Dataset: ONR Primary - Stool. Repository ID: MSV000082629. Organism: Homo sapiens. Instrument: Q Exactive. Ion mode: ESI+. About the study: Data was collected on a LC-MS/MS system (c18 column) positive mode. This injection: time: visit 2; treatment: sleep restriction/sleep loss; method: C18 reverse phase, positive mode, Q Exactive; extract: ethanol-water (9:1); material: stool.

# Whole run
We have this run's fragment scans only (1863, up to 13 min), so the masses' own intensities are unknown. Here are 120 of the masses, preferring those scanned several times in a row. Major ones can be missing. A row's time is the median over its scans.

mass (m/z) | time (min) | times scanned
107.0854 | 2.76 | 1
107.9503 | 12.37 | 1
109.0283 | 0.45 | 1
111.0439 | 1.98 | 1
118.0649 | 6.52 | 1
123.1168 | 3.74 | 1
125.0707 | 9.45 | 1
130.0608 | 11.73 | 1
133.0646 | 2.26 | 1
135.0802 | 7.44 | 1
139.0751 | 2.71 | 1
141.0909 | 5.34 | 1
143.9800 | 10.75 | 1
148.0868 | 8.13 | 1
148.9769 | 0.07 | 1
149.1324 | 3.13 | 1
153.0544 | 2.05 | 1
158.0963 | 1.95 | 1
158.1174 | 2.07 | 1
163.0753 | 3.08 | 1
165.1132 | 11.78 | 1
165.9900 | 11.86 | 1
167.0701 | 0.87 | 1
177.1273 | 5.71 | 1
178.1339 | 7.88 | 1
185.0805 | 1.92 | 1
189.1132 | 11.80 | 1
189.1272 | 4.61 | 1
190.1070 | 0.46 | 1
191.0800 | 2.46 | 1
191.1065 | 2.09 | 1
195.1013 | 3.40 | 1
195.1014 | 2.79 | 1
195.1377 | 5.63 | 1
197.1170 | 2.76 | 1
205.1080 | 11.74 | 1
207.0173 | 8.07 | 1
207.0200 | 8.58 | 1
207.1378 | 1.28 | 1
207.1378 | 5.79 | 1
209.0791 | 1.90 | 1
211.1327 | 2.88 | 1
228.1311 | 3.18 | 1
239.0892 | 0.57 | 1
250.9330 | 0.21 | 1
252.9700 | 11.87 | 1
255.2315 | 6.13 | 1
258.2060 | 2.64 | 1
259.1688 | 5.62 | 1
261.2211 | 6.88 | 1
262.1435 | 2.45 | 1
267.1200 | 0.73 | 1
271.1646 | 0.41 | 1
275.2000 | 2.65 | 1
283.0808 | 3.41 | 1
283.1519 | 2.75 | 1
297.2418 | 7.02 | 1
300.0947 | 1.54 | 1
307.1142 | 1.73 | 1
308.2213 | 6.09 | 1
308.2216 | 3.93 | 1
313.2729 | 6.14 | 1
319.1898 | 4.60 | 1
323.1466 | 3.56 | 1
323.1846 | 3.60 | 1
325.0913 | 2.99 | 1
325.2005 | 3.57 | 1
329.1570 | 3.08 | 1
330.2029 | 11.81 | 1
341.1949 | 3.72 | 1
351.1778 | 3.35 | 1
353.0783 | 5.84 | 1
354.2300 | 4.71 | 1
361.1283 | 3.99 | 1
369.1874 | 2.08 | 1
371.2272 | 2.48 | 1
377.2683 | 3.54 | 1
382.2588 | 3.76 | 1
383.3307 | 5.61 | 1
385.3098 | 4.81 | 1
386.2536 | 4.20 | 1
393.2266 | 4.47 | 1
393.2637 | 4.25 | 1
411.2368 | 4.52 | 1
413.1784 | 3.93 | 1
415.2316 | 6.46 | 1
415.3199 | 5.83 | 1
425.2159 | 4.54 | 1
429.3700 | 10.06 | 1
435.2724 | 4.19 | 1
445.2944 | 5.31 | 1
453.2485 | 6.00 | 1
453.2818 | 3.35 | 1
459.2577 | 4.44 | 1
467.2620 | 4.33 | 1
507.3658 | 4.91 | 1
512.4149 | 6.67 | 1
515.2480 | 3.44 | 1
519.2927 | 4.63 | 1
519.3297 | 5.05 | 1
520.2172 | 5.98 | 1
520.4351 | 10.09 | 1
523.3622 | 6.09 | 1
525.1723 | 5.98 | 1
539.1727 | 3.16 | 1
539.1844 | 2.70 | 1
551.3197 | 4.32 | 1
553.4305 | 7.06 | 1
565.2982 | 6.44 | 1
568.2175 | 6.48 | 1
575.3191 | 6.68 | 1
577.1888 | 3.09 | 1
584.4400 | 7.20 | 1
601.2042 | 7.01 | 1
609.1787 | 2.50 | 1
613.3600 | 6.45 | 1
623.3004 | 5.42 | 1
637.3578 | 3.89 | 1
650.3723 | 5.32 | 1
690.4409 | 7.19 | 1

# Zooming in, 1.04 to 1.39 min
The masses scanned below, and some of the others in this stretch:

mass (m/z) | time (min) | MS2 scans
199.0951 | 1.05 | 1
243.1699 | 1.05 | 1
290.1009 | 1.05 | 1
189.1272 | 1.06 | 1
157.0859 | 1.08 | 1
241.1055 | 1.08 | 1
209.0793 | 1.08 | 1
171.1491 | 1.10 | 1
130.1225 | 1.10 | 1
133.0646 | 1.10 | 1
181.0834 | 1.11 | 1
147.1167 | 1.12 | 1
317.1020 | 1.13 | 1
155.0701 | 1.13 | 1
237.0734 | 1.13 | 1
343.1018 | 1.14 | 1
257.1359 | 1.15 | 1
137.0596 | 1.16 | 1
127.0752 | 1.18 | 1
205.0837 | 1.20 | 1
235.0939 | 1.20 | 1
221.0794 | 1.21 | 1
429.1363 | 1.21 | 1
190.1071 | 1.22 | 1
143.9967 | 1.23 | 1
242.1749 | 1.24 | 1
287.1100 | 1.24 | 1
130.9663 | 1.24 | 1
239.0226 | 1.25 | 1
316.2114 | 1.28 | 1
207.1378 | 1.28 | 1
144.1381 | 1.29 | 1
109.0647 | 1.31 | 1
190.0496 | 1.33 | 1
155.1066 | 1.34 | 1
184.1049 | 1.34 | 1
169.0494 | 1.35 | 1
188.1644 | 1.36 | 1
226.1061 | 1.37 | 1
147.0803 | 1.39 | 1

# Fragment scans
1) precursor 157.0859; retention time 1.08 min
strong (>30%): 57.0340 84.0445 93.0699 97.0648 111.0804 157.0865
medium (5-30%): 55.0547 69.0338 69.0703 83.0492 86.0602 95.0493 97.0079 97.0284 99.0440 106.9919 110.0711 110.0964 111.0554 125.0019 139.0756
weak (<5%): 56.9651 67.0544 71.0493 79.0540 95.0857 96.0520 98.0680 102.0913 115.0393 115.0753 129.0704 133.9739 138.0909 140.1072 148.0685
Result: The ion is C8H13O3+.
Fragment ions:
  55.0547: C4H7+
  57.0340: C3H5O+
  67.0544: C5H7+ loss of C3H6O3
  69.0338: C4H5O+ loss of C4H8O2
  69.0703: C5H9+ loss of C3H4O3
  83.0492: C5H7O+ loss of C3H6O2
  93.0699: C7H9+ loss of CH2O2 + H2O
  95.0493: C6H7O+ loss of C2H6O2
  95.0857: C7H11+ loss of CH2O3
  97.0284: C5H5O2+ loss of C3H8O
  97.0648: C6H9O+ loss of C2H4O2
  99.0440: C5H7O2+ loss of C3H6O
  111.0804: C7H11O+ loss of CH2O2
  115.0393: C5H7O3+ loss of C3H6
  115.0753: C6H11O2+ loss of C2H2O
  139.0756: C8H11O2+ loss of H2O
  157.0865: precursor

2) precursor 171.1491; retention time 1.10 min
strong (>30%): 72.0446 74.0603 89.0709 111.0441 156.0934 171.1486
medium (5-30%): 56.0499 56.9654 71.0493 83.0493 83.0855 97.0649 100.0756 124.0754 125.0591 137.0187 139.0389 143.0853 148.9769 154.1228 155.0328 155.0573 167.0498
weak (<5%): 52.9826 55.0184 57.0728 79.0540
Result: Likely formula C9H18N2O ([M+H]+, ion C9H19N2O+).

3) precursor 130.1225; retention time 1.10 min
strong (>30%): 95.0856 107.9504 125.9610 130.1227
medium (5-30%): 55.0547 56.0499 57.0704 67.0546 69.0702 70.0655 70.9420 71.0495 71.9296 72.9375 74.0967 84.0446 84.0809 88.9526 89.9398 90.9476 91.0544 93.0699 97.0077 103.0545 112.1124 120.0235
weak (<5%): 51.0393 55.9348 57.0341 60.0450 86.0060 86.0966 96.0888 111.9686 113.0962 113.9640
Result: Likely formula C7H15NO ([M+H]+, ion C7H16NO+).
Fragment ions:
  55.0547: C4H7+ loss of C3H9NO
  56.0499: C3H6N+ loss of C4H10O
  57.0704: C4H9+ loss of C3H7NO
  67.0546: C5H7+
  69.0702: C5H9+ loss of C2H7NO
  70.0655: C4H8N+ loss of C3H8O
  71.0495: C4H7O+ loss of C3H9N
  74.0967: C4H12N+ loss of C3H4O
  84.0809: C5H10N+ loss of C2H6O
  95.0856: C7H11+ loss of H2O + NH3
  112.1124: C7H14N+ loss of H2O
  130.1227: precursor

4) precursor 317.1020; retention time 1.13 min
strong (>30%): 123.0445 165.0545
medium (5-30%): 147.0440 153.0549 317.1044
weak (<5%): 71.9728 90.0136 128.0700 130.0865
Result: Likely formula C17H16O6 ([M+H]+, ion C17H17O6+).
Fragment ions:
  123.0445: C7H7O2+
  147.0440: C9H7O2+
  153.0549: C8H9O3+
  165.0545: C9H9O3+
  317.1044: precursor

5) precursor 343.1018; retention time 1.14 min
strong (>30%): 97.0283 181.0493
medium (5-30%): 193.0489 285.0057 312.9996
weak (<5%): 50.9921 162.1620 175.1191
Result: Tentative composition C15H19O9+.
Fragment ions:
  97.0283: C5H5O2+
  181.0493: C9H9O4+
  193.0489: C10H9O4+

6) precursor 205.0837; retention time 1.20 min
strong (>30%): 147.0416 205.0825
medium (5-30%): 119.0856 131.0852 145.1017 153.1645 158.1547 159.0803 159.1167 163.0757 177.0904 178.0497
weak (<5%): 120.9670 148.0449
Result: Tentative composition C10H14NaO3+.
Fragment ions:
  119.0856: C9H11+ loss of CH3NaO3
  131.0852: C10H11+
  147.0416: C7H8NaO2+ loss of C3H6O
  163.0757: C10H11O2+
  205.0825: precursor
Structure candidates for C10H14O3 [M+Na]+, most likely first:
  2,2,6-trimethyl-7,7a-dihydro-3aH-1,3-benzodioxol-4-one, CC1=CC(=O)C2OC(C)(C)OC2C1 (9%)
  2,2-dimethyl-4,4a,8,8a-tetrahydro-1,3-benzodioxin-5-one, CC1(C)OCC2C(=O)C=CCC2O1 (7%)
  5-[(4S)-2,2-dimethyl-1,3-dioxolan-4-yl]penta-2,4-dienal, CC1(C)OCC(C=CC=CC=O)O1 (6%)
  2,2,3a-trimethyl-4,7a-dihydro-1,3-benzodioxol-5-one, CC1(C)OC2C=CC(=O)CC2(C)O1 (4%)
  2,2,7a-trimethyl-3a,4-dihydro-1,3-benzodioxol-5-one, CC1(C)OC2CC(=O)C=CC2(C)O1 (3%)
  none of these (71%)

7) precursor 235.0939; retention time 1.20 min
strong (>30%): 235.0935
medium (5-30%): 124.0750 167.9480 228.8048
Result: Tentative composition C11H16NaO4+. This ion alone may not settle the call.

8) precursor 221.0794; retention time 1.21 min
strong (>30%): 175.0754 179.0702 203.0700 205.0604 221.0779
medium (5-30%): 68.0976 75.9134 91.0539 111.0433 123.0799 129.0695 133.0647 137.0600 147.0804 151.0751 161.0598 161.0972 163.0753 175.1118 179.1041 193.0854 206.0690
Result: Precursor loses H2O to 203.0700, C2H2O to 179.0702, C2H2O3 to 147.0804. Small ions: 137.0600 C8H9O2+, 129.0695 C10H9+, 91.0539 C7H7+.

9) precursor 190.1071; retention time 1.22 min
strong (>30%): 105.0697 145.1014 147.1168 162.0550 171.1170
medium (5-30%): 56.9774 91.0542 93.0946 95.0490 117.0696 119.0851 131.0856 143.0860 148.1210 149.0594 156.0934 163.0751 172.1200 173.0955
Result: Unknown.

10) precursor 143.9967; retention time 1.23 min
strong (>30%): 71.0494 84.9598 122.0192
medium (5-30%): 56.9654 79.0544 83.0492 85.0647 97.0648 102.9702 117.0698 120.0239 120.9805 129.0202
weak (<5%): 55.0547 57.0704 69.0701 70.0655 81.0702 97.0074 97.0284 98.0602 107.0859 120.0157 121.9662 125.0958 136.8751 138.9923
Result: Reads as inorganic or metal-containing ion. This scan alone may not settle the call.

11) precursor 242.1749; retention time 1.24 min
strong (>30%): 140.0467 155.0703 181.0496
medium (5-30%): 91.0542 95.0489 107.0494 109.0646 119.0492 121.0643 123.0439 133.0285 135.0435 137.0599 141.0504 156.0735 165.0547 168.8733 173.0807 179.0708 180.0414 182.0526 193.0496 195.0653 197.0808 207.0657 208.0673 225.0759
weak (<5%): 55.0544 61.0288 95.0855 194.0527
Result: Tentative composition C13H24NO3+. Much of the strong signal is not assigned to this ion.

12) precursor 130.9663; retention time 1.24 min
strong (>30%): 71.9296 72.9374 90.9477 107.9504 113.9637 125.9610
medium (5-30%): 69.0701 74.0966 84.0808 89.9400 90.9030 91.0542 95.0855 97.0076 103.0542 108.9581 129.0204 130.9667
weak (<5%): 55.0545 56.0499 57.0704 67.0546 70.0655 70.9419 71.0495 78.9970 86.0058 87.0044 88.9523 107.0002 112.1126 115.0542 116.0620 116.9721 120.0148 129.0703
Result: Reads as inorganic or metal-containing ion.

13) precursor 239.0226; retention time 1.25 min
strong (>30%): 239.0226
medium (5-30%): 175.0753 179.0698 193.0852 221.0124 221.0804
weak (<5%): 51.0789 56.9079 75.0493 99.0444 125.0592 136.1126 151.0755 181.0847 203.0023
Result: Precursor loses H2O to 221.0124, 2 H2O to 203.0023. Small ions: 99.0444 C5H7O2+.

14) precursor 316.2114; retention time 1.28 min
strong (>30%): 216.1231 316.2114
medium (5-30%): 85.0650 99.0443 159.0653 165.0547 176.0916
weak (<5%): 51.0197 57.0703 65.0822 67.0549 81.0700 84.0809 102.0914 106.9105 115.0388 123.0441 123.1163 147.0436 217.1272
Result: Tentatively COC(=O)CCC(=O)OCCN1C(C)(C)CC(O)CC1(C)C (C16H29NO5, [M+H]+).
Fragment ions:
  84.0809: C5H10N+
  85.0650: C5H9O+
  99.0443: C5H7O2+
  123.0441: C7H7O2+
  159.0653: C7H11O4+
  165.0547: C9H9O3+
  176.0916: C7H14NO4+
  216.1231: C10H18NO4+
  316.2114: precursor
Structure candidates for C16H29NO5 [M+H]+, most likely first:
  COC(=O)CCC(=O)OCCN1C(C)(C)CC(O)CC1(C)C (64%)
  C=C(CC(=O)OC)OOCCN1C(C)(C)CC(O)CC1(C)C (6%)
  COC(=O)CCC(=O)OCCN1C(C)(C)CCC(O)C1(C)C (3%)
  none of these (27%)

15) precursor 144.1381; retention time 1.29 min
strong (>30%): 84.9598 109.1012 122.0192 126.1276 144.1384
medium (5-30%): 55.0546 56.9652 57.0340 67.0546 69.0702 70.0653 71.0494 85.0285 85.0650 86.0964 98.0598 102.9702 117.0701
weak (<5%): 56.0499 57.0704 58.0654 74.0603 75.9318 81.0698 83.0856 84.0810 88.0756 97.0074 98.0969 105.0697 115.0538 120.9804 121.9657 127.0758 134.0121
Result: Likely formula C8H17NO ([M+H]+, ion C8H18NO+).

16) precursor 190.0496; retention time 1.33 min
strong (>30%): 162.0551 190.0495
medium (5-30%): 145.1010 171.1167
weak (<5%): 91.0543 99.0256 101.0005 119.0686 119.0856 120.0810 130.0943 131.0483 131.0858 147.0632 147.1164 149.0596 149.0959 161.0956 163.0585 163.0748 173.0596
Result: Likely formula C10H7NO3 ([M+H]+, ion C10H8NO3+).
Fragment ions:
  162.0551: C9H8NO2+ loss of CO
  190.0495: precursor
Structure candidates, most likely first:
  Kynurenic acid, O=C(O)c1cc(=O)c2ccccc2[nH]1 as [M+H]+ (39%)
  2-oxo-3-phenyl-1,3-oxazol-3-ium-3-carbaldehyde, O=C[N+]1(c2ccccc2)C=COC1=O as [M]+ (8%)
  (8-hydroxyquinolin-2-yl) formate, O=COc1ccc2cccc(O)c2n1 as [M+H]+ (8%)
  none of these (45%)

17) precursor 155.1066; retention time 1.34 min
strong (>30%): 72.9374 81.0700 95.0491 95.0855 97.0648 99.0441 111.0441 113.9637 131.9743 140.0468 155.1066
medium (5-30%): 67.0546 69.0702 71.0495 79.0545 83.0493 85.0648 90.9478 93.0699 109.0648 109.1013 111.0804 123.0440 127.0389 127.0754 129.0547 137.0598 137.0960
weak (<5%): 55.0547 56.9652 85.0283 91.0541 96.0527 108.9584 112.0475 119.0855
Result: Likely formula C9H14O2 ([M+H]+, ion C9H15O2+).
Fragment ions:
  67.0546: C5H7+ loss of C4H8O2
  69.0702: C5H9+ loss of C4H6O2
  71.0495: C4H7O+ loss of C5H8O
  79.0545: C6H7+ loss of C3H8O2
  81.0700: C6H9+ loss of C3H6O2
  83.0493: C5H7O+ loss of C4H8O
  85.0648: C5H9O+ loss of C4H6O
  93.0699: C7H9+ loss of C2H6O2
  95.0491: C6H7O+ loss of C3H8O
  95.0855: C7H11+ loss of C2H4O2
  97.0648: C6H9O+ loss of C3H6O
  99.0441: C5H7O2+ loss of C4H8
  109.0648: C7H9O+ loss of C2H6O
  109.1013: C8H13+ loss of CH2O2
  111.0441: C6H7O2+ loss of C3H8
  111.0804: C7H11O+ loss of C2H4O
  127.0754: C7H11O2+ loss of C2H4
  137.0960: C9H13O+ loss of H2O
  155.1066: precursor

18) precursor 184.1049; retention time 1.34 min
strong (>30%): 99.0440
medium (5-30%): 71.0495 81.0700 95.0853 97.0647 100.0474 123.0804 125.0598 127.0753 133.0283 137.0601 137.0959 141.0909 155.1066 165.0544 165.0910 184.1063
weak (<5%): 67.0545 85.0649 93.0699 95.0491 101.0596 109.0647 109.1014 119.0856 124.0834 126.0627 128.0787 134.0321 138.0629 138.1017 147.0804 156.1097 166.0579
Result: The ion is C10H15O3+. What was isolated is the M+1 isotope of that ion.

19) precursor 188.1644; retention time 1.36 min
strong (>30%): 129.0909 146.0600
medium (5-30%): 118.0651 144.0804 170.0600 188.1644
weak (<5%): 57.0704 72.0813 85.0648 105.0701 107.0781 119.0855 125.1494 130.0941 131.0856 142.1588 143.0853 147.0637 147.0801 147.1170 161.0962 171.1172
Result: Likely formula C10H22NO2 ([M]+, ion C10H22NO2+). Likely class: Organonitrogen compounds. This scan alone may not settle the call.
Fragment ions:
  129.0909: C7H13O2+ loss of C3H9N
  188.1644: precursor
Structure candidates for C10H22NO2 [M]+, most likely first:
  trimethyl-[2-(3-methylbutanoyloxy)ethyl]azanium, CC(C)CC(=O)OCC[N+](C)(C)C (33%)
  trimethyl(2-pentanoyloxyethyl)azanium, CCCCC(=O)OCC[N+](C)(C)C (5%)
  none of these (62%)

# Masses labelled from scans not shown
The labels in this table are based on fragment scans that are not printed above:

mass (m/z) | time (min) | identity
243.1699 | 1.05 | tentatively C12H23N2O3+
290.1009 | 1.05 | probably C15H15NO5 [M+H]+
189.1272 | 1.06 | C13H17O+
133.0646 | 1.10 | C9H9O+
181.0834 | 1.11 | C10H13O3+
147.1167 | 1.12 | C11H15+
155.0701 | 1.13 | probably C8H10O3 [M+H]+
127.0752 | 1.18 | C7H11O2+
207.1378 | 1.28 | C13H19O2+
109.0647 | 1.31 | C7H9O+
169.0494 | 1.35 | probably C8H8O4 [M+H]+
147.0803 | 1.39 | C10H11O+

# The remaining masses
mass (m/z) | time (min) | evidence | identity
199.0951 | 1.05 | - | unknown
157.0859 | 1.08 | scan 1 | C8H13O3+
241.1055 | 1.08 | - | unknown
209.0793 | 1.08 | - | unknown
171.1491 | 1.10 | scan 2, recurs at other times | probably C9H18N2O [M+H]+ (perhaps background, or a peak's tail)
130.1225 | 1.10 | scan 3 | probably C7H15NO [M+H]+
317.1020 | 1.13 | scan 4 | probably C17H16O6 [M+H]+
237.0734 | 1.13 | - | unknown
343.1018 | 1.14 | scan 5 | tentatively C15H19O9+
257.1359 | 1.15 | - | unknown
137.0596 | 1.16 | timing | probably [M+H-H2O]+ of the molecule that gives 155.0701 (C8H10O3)
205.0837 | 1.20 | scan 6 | tentatively C10H14NaO3+
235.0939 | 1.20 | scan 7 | tentatively C11H16NaO4+
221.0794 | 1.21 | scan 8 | unknown
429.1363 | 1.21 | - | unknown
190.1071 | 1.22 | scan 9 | unknown
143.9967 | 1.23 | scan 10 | probably an inorganic or metal-containing ion
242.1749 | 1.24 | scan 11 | tentatively C13H24NO3+ (the spectrum may be mixed)
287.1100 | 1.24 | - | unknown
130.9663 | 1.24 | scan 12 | probably an inorganic or metal-containing ion
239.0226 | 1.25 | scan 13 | unknown
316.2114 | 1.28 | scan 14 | tentatively COC(=O)CCC(=O)OCCN1C(C)(C)CC(O)CC1(C)C, C16H29NO5 [M+H]+, usually a lab contaminant
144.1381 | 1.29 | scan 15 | probably C8H17NO [M+H]+
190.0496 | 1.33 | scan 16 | probably C10H7NO3 [M+H]+
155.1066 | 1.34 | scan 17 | probably C9H14O2 [M+H]+
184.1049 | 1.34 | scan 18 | perhaps an isotope peak of C10H15O3+
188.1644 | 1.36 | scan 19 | probably C10H22NO2 [M]+
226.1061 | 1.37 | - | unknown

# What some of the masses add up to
- At 1.13 min, 2 masses probably come from one molecule, C8H10O3: 155.0701 [M+H]+ and 137.0596 [M+H-H2O]+.